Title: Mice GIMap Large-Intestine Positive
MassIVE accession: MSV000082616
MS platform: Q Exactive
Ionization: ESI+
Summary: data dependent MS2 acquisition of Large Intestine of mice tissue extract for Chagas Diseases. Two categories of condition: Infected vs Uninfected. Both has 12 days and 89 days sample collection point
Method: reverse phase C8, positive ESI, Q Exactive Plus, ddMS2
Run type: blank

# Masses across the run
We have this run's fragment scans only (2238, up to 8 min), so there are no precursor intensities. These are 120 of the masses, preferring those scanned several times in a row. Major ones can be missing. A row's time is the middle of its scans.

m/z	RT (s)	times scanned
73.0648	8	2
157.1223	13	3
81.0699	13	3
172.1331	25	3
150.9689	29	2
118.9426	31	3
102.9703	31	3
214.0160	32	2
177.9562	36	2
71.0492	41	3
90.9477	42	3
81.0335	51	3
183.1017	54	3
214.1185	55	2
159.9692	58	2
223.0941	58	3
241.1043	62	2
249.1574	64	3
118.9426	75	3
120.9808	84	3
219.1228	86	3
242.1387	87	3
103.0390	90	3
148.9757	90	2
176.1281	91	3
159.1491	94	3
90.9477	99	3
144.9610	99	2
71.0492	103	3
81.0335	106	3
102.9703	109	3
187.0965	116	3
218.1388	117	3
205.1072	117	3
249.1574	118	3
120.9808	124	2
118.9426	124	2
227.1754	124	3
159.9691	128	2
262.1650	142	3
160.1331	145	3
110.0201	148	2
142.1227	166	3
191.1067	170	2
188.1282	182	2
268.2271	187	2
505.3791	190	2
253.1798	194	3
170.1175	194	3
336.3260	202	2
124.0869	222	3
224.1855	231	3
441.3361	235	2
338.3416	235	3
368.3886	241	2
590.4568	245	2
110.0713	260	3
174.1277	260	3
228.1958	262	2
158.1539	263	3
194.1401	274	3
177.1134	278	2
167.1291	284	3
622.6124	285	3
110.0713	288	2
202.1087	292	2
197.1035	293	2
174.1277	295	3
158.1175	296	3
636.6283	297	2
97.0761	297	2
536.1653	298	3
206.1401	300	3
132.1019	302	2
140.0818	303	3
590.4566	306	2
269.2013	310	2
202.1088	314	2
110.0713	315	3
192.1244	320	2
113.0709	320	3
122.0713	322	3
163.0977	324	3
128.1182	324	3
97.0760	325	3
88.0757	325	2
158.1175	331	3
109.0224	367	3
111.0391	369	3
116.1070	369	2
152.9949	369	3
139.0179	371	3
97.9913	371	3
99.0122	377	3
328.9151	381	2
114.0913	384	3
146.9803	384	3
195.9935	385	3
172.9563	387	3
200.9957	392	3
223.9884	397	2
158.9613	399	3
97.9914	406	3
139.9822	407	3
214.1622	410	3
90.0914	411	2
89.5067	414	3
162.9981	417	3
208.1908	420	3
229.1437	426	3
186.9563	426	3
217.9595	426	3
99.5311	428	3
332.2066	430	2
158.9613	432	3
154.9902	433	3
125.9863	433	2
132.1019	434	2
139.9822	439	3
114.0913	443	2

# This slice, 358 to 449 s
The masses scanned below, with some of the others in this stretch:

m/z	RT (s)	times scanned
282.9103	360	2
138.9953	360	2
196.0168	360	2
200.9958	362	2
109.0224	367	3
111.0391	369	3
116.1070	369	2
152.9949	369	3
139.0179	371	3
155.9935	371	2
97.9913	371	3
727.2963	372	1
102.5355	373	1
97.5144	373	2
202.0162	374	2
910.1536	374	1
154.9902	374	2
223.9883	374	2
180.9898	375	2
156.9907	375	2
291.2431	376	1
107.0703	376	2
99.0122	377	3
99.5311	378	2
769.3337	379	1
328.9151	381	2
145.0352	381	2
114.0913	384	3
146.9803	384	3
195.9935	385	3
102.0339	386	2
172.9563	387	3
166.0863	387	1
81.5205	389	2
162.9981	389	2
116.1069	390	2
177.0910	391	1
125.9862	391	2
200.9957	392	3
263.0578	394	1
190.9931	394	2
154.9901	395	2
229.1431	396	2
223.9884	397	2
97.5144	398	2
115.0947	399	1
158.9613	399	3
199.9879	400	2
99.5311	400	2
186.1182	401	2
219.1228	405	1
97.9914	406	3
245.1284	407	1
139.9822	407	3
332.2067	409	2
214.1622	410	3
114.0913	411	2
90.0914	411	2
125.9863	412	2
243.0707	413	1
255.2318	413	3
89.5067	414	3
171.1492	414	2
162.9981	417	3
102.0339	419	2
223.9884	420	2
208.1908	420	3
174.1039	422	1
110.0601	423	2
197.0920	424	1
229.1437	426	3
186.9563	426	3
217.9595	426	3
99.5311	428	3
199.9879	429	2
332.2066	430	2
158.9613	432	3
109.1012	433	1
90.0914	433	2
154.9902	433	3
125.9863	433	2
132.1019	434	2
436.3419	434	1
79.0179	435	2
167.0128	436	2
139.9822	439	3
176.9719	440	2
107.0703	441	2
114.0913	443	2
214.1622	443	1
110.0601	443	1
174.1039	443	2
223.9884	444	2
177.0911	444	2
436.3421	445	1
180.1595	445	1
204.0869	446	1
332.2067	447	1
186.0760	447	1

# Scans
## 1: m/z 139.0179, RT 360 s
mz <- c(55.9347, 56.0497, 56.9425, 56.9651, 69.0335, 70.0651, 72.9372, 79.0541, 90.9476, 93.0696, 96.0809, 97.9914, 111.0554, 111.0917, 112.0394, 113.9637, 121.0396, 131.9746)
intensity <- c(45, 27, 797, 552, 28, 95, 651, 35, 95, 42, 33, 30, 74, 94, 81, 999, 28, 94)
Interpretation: Likely inorganic or metal-containing ion. Confidence 0.80.

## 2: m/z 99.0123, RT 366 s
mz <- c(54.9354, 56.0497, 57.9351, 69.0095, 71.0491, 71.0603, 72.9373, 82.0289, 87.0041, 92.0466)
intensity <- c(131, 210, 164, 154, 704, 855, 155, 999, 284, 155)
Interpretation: No annotation.

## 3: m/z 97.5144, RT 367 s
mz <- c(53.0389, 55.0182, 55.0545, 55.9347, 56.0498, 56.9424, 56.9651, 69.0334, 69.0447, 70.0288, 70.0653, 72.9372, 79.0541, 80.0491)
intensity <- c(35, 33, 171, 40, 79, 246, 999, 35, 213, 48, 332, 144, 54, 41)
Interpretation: No confident match or formula.

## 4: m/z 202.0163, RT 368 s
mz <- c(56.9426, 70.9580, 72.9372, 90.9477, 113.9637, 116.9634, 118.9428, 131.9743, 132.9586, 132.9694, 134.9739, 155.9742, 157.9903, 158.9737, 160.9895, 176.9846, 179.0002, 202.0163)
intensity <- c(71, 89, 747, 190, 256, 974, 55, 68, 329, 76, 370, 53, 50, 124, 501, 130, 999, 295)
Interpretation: Likely inorganic or metal-containing ion. Confidence 0.80.

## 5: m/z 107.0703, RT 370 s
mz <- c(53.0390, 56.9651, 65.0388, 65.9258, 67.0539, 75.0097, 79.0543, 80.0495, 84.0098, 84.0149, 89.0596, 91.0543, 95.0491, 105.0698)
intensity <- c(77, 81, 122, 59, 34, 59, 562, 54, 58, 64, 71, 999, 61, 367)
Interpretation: Ion formula probably C4H11O3+. The call may need more than this one scan.

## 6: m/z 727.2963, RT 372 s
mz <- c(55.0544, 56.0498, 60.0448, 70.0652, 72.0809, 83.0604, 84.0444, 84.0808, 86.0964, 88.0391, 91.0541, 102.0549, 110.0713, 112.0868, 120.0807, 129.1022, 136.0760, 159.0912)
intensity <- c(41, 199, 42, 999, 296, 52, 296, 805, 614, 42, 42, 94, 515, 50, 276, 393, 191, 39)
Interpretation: Fragments with one fitting formula: 136.0760 C8H10NO+, 129.1022 C6H13N2O+, 120.0807 C8H10N+, 112.0868 C5H10N3+, 110.0713 C5H8N3+, 102.0549 C4H8NO2+, 86.0964 C5H12N+, 84.0808 C5H10N+, 84.0444 C4H6NO+, 83.0604 C4H7N2+, 72.0809 C4H10N+, 70.0652 C4H8N+, 56.0498 C3H6N+. Possible markers: 136.0760 (tyrosine immonium), 120.0807 (phenylalanine immonium), 110.0713 (histidine immonium).

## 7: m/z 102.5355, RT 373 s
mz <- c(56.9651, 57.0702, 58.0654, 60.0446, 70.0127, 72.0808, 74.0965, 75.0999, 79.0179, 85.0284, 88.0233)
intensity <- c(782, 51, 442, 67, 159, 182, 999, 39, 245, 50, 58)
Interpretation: Unknown.

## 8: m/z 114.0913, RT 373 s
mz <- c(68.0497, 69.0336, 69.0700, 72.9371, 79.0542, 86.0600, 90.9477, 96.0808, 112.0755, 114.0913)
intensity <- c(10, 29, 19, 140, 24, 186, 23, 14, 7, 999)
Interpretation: Ion C6H12NO+, likely [M+H]+ of C6H11NO; structure open. Confidence 0.92.
Peak formulas, by exact mass: 68.0497 C4H6N+ loss of C2H6O; 69.0336 C4H5O+ loss of C2H7N; 69.0700 C5H9+ loss of CH3NO; 79.0542 C6H7+ loss of H2O + NH3; 86.0600 C4H8NO+ loss of C2H4; 96.0808 C6H10N+ loss of H2O; 114.0913 C6H12NO+ (precursor)
Chance of each structure for C6H11NO [M+H]+: Caprolactam, OC1=NCCCCC1 (0.39); none of these (0.61)

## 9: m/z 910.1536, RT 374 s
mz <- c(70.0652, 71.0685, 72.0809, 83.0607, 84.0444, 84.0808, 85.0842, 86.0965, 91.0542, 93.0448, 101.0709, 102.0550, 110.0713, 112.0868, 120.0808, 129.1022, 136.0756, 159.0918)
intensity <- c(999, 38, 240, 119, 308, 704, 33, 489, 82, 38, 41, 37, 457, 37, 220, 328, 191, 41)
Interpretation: Fragments with one fitting formula: 136.0756 C8H10NO+, 129.1022 C6H13N2O+, 120.0808 C8H10N+, 110.0713 C5H8N3+, 91.0542 C7H7+, 86.0965 C5H12N+, 84.0808 C5H10N+, 84.0444 C4H6NO+, 83.0607 C4H7N2+, 72.0809 C4H10N+, 70.0652 C4H8N+. Possible markers: 136.0756 (tyrosine immonium), 120.0808 (phenylalanine immonium), 110.0713 (histidine immonium).

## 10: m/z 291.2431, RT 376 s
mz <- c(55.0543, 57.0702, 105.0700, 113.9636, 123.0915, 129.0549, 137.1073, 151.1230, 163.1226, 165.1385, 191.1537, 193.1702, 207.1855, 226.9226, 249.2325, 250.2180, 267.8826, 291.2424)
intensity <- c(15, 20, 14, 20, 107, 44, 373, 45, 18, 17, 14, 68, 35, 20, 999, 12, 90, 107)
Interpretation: Ion formula probably C18H31N2O+. Confidence 0.60.
Peak formulas, by exact mass: 123.0915 C7H11N2+; 137.1073 C8H13N2+; 151.1230 C9H15N2+; 193.1702 C12H21N2+ loss of C6H10O; 249.2325 C16H29N2+ loss of C2H2O; 291.2424 C18H31N2O+ (precursor)

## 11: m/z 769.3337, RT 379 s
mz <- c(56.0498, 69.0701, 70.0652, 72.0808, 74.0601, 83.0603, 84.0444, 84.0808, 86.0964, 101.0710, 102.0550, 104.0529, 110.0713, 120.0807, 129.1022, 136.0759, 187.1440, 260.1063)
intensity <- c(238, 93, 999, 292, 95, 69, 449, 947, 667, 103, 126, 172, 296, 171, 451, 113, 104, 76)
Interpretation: Fragments with one fitting formula: 136.0759 C8H10NO+, 129.1022 C6H13N2O+, 120.0807 C8H10N+, 110.0713 C5H8N3+, 102.0550 C4H8NO2+, 101.0710 C4H9N2O+, 86.0964 C5H12N+, 84.0808 C5H10N+, 84.0444 C4H6NO+, 83.0603 C4H7N2+, 74.0601 C3H8NO+, 72.0808 C4H10N+, 70.0652 C4H8N+, 69.0701 C5H9+, 56.0498 C3H6N+. Possible markers: 120.0807 (phenylalanine immonium), 110.0713 (histidine immonium), 86.0964 (leucine or isoleucine immonium).

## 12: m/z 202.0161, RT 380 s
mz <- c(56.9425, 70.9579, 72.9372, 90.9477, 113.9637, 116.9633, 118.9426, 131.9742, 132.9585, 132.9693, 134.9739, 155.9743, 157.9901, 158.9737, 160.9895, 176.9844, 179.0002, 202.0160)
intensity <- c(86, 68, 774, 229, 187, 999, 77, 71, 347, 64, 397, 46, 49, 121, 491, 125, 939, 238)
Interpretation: Likely inorganic or metal-containing ion. Confidence 0.80.

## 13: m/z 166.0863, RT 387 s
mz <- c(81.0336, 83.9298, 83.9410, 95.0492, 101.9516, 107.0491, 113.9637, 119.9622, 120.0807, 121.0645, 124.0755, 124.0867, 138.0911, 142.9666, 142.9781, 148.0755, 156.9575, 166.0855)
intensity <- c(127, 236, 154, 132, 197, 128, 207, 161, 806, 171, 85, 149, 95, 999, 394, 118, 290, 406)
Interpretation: Ion C9H12NO2+, likely [M+H]+ of C9H11NO2; structure open.

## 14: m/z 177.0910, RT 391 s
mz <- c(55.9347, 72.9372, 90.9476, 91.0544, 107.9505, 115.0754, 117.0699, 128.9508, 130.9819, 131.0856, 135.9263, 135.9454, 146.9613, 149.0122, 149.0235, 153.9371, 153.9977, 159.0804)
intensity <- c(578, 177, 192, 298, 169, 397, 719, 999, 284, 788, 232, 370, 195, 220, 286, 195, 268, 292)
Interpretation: Ion C11H13O2+, likely [M+H]+ of C11H12O2; structure open.

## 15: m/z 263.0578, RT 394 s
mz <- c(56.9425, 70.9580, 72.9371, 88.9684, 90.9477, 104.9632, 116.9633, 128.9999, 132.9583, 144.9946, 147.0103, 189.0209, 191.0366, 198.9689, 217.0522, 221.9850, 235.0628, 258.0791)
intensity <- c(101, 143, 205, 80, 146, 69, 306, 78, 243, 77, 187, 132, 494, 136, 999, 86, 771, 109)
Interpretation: Probably not a sample metabolite as such: iron adduct ion, FeC9H19O5+. Confidence 0.91.

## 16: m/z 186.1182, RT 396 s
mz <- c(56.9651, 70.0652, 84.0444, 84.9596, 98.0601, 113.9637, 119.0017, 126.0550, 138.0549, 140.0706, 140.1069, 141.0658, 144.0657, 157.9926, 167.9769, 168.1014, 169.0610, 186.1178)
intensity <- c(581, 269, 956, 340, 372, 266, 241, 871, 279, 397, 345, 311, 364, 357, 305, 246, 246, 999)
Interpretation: No annotation.

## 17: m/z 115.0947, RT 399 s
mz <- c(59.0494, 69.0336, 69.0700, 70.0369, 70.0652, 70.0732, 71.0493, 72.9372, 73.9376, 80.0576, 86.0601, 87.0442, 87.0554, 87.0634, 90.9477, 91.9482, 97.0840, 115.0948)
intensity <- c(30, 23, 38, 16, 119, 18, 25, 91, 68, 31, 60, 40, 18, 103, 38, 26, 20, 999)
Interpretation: The ion is C6H12NO+. The selected precursor is its M+1 isotope peak.

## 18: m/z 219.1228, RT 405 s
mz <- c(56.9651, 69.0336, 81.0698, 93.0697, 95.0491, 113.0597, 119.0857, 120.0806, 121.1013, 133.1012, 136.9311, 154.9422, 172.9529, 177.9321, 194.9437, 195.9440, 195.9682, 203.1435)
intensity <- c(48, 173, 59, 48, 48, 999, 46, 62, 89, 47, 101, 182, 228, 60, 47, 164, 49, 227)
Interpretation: Ion C10H19O5+, likely [M+H]+ of C10H18O5; structure open. Confidence 0.95.
Peak formulas, by exact mass: 69.0336 C4H5O+; 81.0698 C6H9+; 93.0697 C7H9+; 95.0491 C6H7O+; 113.0597 C6H9O2+; 119.0857 C9H11+; 121.1013 C9H13+

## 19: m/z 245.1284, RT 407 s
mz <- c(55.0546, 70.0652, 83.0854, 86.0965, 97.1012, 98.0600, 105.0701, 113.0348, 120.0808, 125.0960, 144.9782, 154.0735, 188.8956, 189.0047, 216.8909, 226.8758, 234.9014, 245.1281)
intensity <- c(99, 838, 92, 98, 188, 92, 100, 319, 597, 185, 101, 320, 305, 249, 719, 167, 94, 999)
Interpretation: The ion is C14H17N2O2+. Confidence 0.98.
Peak formulas, by exact mass: 55.0546 C4H7+; 70.0652 C4H8N+; 83.0854 C6H11+; 86.0965 C5H12N+; 97.1012 C7H13+; 98.0600 C5H8NO+; 105.0701 C8H9+; 113.0348 C4H5N2O2+; 120.0808 C8H10N+; 125.0960 C8H13O+; 154.0735 C7H10N2O2+•; 245.1281 C14H17N2O2+ (precursor)
Chance of each structure for C14H16N2O2 [M+H]+: cyclo(L-Phe-D-Pro), O=C1NC(Cc2ccccc2)C(=O)N2CCCC12 (0.16); none of these (0.84)

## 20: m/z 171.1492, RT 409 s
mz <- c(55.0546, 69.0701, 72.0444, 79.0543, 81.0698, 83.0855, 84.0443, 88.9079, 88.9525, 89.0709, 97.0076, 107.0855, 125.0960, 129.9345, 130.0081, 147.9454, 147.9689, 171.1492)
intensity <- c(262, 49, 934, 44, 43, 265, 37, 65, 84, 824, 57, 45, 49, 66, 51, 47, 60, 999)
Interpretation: Ion C9H19N2O+, likely [M+H]+ of C9H18N2O; structure open. Confidence 0.90.
Peak formulas, by exact mass: 55.0546 C4H7+; 69.0701 C5H9+; 72.0444 C3H6NO+ loss of C6H13N; 79.0543 C6H7+; 81.0698 C6H9+ loss of C3H10N2O; 83.0855 C6H11+ loss of C3H8N2O; 89.0709 C3H9N2O+ loss of C6H10; 107.0855 C8H11+; 125.0960 C8H13O+ loss of CH6N2; 171.1492 C9H19N2O+ (precursor)
Chance of each structure for C9H18N2O [M+H]+: 3-Cyclohexyl-1,1-dimethylurea, CN(C)C(=O)NC1CCCCC1 (0.28); none of these (0.72)

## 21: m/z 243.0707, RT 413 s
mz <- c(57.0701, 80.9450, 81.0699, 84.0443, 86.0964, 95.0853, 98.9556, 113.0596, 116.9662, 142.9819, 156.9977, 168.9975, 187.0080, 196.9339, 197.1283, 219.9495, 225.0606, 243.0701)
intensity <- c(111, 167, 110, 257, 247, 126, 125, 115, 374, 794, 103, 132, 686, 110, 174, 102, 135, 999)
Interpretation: Neutral losses: H2O to 225.0606, C4H8 to 187.0080. Fragments with one fitting formula: 84.0443 C4H6NO+, 57.0701 C4H9+. Possible markers: 84.0443 (glutamate or glutamine fragment).

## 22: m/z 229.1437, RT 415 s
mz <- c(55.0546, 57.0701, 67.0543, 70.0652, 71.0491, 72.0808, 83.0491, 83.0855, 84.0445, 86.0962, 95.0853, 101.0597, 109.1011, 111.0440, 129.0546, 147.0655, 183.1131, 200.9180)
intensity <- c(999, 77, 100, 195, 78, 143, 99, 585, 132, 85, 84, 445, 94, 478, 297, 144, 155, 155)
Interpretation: Best formula C12H20O4 as [M+H]+; not identified further.
Peak formulas, by exact mass: 55.0546 C4H7+; 57.0701 C4H9+; 67.0543 C5H7+; 71.0491 C4H7O+; 83.0491 C5H7O+; 83.0855 C6H11+; 95.0853 C7H11+; 101.0597 C5H9O2+; 109.1011 C8H13+; 111.0440 C6H7O2+; 129.0546 C6H9O3+; 147.0655 C6H11O4+ loss of C6H10

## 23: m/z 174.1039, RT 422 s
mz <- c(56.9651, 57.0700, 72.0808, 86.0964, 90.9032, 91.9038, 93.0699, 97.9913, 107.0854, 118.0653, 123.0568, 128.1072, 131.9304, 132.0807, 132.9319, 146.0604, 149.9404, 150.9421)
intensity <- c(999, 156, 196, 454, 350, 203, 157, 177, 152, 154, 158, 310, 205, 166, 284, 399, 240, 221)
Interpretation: Fragments with one fitting formula: 132.0807 C9H10N+, 118.0653 C8H8N+, 107.0854 C8H11+, 93.0699 C7H9+, 86.0964 C5H12N+, 72.0808 C4H10N+, 57.0700 C4H9+. Possible markers: 86.0964 (leucine or isoleucine immonium).

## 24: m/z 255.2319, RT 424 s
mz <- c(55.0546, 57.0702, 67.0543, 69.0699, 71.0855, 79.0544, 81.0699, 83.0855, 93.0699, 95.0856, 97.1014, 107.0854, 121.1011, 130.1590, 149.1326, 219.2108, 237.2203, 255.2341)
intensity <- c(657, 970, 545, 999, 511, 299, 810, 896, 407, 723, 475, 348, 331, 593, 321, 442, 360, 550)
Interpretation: [M+H]+ of FA 16:1, C16H30O2; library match, given at the level the spectrum supports.
Peak formulas, by exact mass: 55.0546 C4H7+; 57.0702 C4H9+; 67.0543 C5H7+; 69.0699 C5H9+; 71.0855 C5H11+; 79.0544 C6H7+; 81.0699 C6H9+; 83.0855 C6H11+; 93.0699 C7H9+; 95.0856 C7H11+; 97.1014 C7H13+; 107.0854 C8H11+; 121.1011 C9H13+; 255.2341 C16H31O2+ (precursor)

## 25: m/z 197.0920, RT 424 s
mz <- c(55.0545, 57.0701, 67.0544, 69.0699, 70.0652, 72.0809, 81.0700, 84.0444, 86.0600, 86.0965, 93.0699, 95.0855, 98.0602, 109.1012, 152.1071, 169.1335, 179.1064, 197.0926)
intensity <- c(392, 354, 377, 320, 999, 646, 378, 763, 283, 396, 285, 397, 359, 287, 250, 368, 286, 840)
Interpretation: The ion is C9H13N2O3+. Confidence 0.97.
Peak formulas, by exact mass: 55.0545 C4H7+; 57.0701 C4H9+; 67.0544 C5H7+; 69.0699 C5H9+; 70.0652 C4H8N+; 72.0809 C4H10N+; 81.0700 C6H9+; 84.0444 C4H6NO+; 86.0600 C4H8NO+; 93.0699 C7H9+; 95.0855 C7H11+; 98.0602 C5H8NO+ loss of C4H5NO2; 109.1012 C8H13+ loss of CN2O3; 197.0926 C9H13N2O3+ (precursor)

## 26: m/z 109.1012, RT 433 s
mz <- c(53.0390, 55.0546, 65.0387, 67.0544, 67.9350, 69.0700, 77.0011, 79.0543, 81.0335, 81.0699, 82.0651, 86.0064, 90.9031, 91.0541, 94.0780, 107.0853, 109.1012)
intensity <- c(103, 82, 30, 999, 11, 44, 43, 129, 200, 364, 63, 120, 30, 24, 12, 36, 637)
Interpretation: The ion is C8H13+. Possibly formed in the source. Confidence 1.00.
Peak formulas, by exact mass: 53.0390 C4H5+ loss of C4H8; 55.0546 C4H7+ loss of C4H6; 67.0544 C5H7+ loss of C3H6; 69.0700 C5H9+ loss of C3H4; 79.0543 C6H7+ loss of C2H6; 81.0699 C6H9+ loss of C2H4; 109.1012 C8H13+ (precursor)

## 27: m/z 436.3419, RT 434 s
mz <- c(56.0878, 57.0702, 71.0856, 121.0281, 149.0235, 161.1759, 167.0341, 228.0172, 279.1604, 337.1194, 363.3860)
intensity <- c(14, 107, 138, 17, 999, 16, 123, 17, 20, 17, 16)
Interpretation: Ion C26H46NO4+, likely [M+NH4]+ of C26H42O4; structure open. Confidence 0.97. Likely class: Benzene and substituted derivatives.
Peak formulas, by exact mass: 57.0702 C4H9+; 71.0856 C5H11+; 149.0235 C8H5O3+; 167.0341 C8H7O4+

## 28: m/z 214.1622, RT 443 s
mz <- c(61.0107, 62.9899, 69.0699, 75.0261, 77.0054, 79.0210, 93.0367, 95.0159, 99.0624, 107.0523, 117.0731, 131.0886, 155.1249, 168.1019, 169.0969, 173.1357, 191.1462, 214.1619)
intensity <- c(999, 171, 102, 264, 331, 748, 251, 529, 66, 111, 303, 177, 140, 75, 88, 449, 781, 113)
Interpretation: Ion formula probably C12H24NS+. The call may need more than this one scan. Much of the strong signal is not assigned to this ion.

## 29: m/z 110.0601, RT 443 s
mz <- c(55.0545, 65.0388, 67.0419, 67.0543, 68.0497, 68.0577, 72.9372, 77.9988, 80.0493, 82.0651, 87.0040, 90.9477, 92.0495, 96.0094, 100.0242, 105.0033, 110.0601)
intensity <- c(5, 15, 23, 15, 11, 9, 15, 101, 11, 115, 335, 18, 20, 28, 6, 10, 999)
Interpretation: Ion formula probably C6H8NO+.

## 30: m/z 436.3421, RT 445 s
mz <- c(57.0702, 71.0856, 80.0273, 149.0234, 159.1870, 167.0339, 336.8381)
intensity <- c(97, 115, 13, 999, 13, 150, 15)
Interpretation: Ion C26H46NO4+, likely [M+NH4]+ of C26H42O4; structure open. Confidence 0.93.
Peak formulas, by exact mass: 57.0702 C4H9+; 71.0856 C5H11+; 149.0234 C8H5O3+; 167.0339 C8H7O4+
Chance of each structure for C26H42O4 [M+NH4]+: Dinonyl phthalate, CCCCCCCCCOC(=O)c1ccccc1C(=O)OCCCCCCCCC (0.11); Octyl decyl phthalate, CCCCCCCCCCOC(=O)c1ccccc1C(=O)OCCCCCCCC (0.05); 1-O-heptyl 2-O-undecyl benzene-1,2-dicarboxylate, CCCCCCCCCCCOC(=O)c1ccccc1C(=O)OCCCCCCC (0.04); bis(2-ethylheptyl) benzene-1,2-dicarboxylate, CCCCCC(CC)COC(=O)c1ccccc1C(=O)OCC(CC)CCCCC (0.03); none of these (0.77)

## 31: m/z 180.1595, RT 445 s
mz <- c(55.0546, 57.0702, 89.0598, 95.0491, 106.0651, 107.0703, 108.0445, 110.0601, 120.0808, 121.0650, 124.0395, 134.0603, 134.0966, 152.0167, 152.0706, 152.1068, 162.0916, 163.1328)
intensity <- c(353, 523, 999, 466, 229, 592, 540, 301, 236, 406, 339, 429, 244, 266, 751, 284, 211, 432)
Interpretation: Ion formula probably C8H22NO3+.

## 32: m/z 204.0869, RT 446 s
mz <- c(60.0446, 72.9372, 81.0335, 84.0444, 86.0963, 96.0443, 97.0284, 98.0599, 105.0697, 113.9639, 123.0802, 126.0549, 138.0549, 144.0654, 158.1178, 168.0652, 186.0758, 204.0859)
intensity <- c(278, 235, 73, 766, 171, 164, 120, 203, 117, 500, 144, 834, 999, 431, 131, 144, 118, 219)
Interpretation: [M+H-H2O]+ of C8H15NO6; probably N-acetylglucosamine, CC(=O)NC1C(O)OC(CO)C(O)C1O or a near isomer. Confidence 0.73.
Peak formulas, by exact mass: 60.0446 C2H6NO+; 81.0335 C5H5O+; 84.0444 C4H6NO+; 86.0963 C5H12N+; 96.0443 C5H6NO+; 97.0284 C5H5O2+; 98.0599 C5H8NO+; 126.0549 C6H8NO2+ loss of C2H6O3; 138.0549 C7H8NO2+; 144.0654 C6H10NO3+ loss of C2H4O2; 168.0652 C8H10NO3+ loss of 2 H2O; 186.0758 C8H12NO4+ loss of H2O; 204.0859 C8H14NO5+ (precursor)
Chance of each structure: N-acetylglucosamine, CC(=O)NC1C(O)OC(CO)C(O)C1O as [M+H-H2O]+ (0.46); N-Acetyl-glucopyranosylamine, CC(=O)NC1OC(CO)C(O)C(O)C1O as [M+H-H2O]+ (0.10); CC1=NC2C(O1)OC(CO)C(O)C2O as [M+H]+ (0.04); none of these (0.40)

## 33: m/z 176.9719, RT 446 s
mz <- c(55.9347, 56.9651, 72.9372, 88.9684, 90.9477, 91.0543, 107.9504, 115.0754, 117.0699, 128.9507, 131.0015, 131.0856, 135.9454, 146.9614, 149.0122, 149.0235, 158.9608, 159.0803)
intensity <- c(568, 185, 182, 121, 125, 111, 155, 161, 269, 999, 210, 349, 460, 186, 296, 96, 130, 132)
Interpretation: Likely inorganic or metal-containing ion. Confidence 0.80.

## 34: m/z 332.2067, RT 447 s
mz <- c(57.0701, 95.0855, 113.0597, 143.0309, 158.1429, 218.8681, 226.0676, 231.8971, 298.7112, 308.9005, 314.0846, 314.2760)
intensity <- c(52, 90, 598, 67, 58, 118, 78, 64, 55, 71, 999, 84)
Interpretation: Fragments with one fitting formula: 113.0597 C6H9O2+, 95.0855 C7H11+, 57.0701 C4H9+.

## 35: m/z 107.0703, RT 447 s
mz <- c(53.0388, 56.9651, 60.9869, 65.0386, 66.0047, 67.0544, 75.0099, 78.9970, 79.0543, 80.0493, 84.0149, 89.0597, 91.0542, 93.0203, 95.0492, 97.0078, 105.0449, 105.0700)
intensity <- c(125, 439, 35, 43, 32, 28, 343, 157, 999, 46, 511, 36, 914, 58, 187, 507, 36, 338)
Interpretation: The ion is C4H11O3+. Much of the strong signal is not assigned to this ion.

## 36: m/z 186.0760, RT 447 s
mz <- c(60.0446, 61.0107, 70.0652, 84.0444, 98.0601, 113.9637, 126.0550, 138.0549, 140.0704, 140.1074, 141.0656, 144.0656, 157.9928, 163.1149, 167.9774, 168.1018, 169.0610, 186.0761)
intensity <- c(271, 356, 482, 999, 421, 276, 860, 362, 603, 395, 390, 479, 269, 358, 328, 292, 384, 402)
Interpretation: The ion is C8H12NO4+. Confidence 1.00.
Peak formulas, by exact mass: 60.0446 C2H6NO+; 70.0652 C4H8N+; 84.0444 C4H6NO+; 98.0601 C5H8NO+ loss of C3H4O3; 126.0550 C6H8NO2+ loss of C2H4O2; 138.0549 C7H8NO2+ loss of CH4O2; 140.0704 C7H10NO2+ loss of CH2O2; 144.0656 C6H10NO3+ loss of C2H2O; 186.0761 C8H12NO4+ (precursor)
Chance of each structure: CC(=O)NC1C2OCC(O2)C(O)C1O as [M+H-H2O]+ (0.08); N-Acetyl-D-Mannosamine, CC(=O)NC(C=O)C(O)C(O)C(O)CO as [M+H-2H2O]+ (0.03); none of these (0.89)

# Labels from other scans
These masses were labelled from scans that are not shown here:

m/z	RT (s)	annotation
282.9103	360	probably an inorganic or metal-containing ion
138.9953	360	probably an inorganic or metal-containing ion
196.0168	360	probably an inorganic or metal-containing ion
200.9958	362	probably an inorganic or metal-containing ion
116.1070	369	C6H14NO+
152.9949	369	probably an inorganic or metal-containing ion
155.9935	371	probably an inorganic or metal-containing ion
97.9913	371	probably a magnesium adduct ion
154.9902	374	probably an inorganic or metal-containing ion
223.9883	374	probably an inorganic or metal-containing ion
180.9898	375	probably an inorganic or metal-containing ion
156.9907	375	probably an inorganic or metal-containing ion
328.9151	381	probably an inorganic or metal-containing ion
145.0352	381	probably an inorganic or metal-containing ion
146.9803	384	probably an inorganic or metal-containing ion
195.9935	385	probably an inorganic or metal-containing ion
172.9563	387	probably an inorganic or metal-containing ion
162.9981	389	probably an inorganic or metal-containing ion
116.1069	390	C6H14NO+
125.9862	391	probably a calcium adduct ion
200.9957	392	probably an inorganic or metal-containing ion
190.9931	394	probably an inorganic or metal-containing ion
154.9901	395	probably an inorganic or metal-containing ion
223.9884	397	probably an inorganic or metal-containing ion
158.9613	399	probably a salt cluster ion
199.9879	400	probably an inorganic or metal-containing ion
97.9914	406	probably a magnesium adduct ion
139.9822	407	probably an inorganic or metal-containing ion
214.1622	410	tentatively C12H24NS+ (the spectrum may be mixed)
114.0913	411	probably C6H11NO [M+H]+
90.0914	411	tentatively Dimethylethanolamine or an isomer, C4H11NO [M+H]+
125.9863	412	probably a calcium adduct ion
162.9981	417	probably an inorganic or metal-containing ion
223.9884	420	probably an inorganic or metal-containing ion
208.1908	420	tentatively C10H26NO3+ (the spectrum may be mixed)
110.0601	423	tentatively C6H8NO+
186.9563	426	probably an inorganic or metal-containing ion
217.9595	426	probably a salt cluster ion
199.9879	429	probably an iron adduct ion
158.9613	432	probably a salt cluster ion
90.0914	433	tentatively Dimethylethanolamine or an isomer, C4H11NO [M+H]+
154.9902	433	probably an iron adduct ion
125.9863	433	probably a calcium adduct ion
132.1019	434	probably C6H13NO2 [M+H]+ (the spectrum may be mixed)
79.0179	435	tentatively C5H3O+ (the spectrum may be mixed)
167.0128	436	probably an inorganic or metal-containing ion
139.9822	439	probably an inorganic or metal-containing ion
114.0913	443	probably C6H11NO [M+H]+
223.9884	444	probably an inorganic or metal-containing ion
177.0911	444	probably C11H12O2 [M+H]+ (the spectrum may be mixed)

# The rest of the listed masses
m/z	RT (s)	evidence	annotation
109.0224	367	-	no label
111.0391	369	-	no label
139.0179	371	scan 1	probably an inorganic or metal-containing ion
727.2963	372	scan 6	no label
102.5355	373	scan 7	no label
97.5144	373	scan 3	no label
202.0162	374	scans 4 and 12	probably an inorganic or metal-containing ion
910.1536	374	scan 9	no label
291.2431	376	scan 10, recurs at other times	tentatively C18H31N2O+ (perhaps background, or a peak's tail)
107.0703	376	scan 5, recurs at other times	tentatively C4H11O3+ (perhaps background, or a peak's tail)
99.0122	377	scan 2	no label
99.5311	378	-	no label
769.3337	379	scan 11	no label
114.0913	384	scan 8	probably C6H11NO [M+H]+
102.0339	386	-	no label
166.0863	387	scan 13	probably C9H11NO2 [M+H]+
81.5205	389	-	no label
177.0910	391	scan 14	probably C11H12O2 [M+H]+
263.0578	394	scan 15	probably an iron adduct ion
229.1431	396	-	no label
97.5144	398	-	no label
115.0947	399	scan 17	perhaps an isotope peak of C6H12NO+
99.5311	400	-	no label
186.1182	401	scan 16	no label
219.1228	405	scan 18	probably C10H18O5 [M+H]+
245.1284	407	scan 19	C14H17N2O2+
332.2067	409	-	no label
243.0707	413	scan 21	no label
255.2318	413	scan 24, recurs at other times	putatively FA 16:1, C16H30O2 [M+H]+ (perhaps background, or a peak's tail)
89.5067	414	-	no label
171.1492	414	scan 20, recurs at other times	probably C9H18N2O [M+H]+ (perhaps background, or a peak's tail)
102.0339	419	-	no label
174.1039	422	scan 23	no label
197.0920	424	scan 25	C9H13N2O3+
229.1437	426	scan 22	probably C12H20O4 [M+H]+
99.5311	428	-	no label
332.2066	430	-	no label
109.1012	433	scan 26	C8H13+
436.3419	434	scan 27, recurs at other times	probably C26H42O4 [M+NH4]+ (perhaps background, or a peak's tail)
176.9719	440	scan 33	probably an inorganic or metal-containing ion
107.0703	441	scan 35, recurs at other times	probably C4H11O3+ (the spectrum may be mixed) (perhaps background, or a peak's tail)
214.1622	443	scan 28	tentatively C12H24NS+ (the spectrum may be mixed)
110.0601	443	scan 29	tentatively C6H8NO+
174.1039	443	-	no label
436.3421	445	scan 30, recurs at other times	probably C26H42O4 [M+NH4]+ (perhaps background, or a peak's tail)
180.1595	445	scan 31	tentatively C8H22NO3+
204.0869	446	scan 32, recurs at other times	likely N-acetylglucosamine or an isomer, C8H15NO6 [M+H-H2O]+ (perhaps background, or a peak's tail)
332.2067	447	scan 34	no label
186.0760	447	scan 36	C8H12NO4+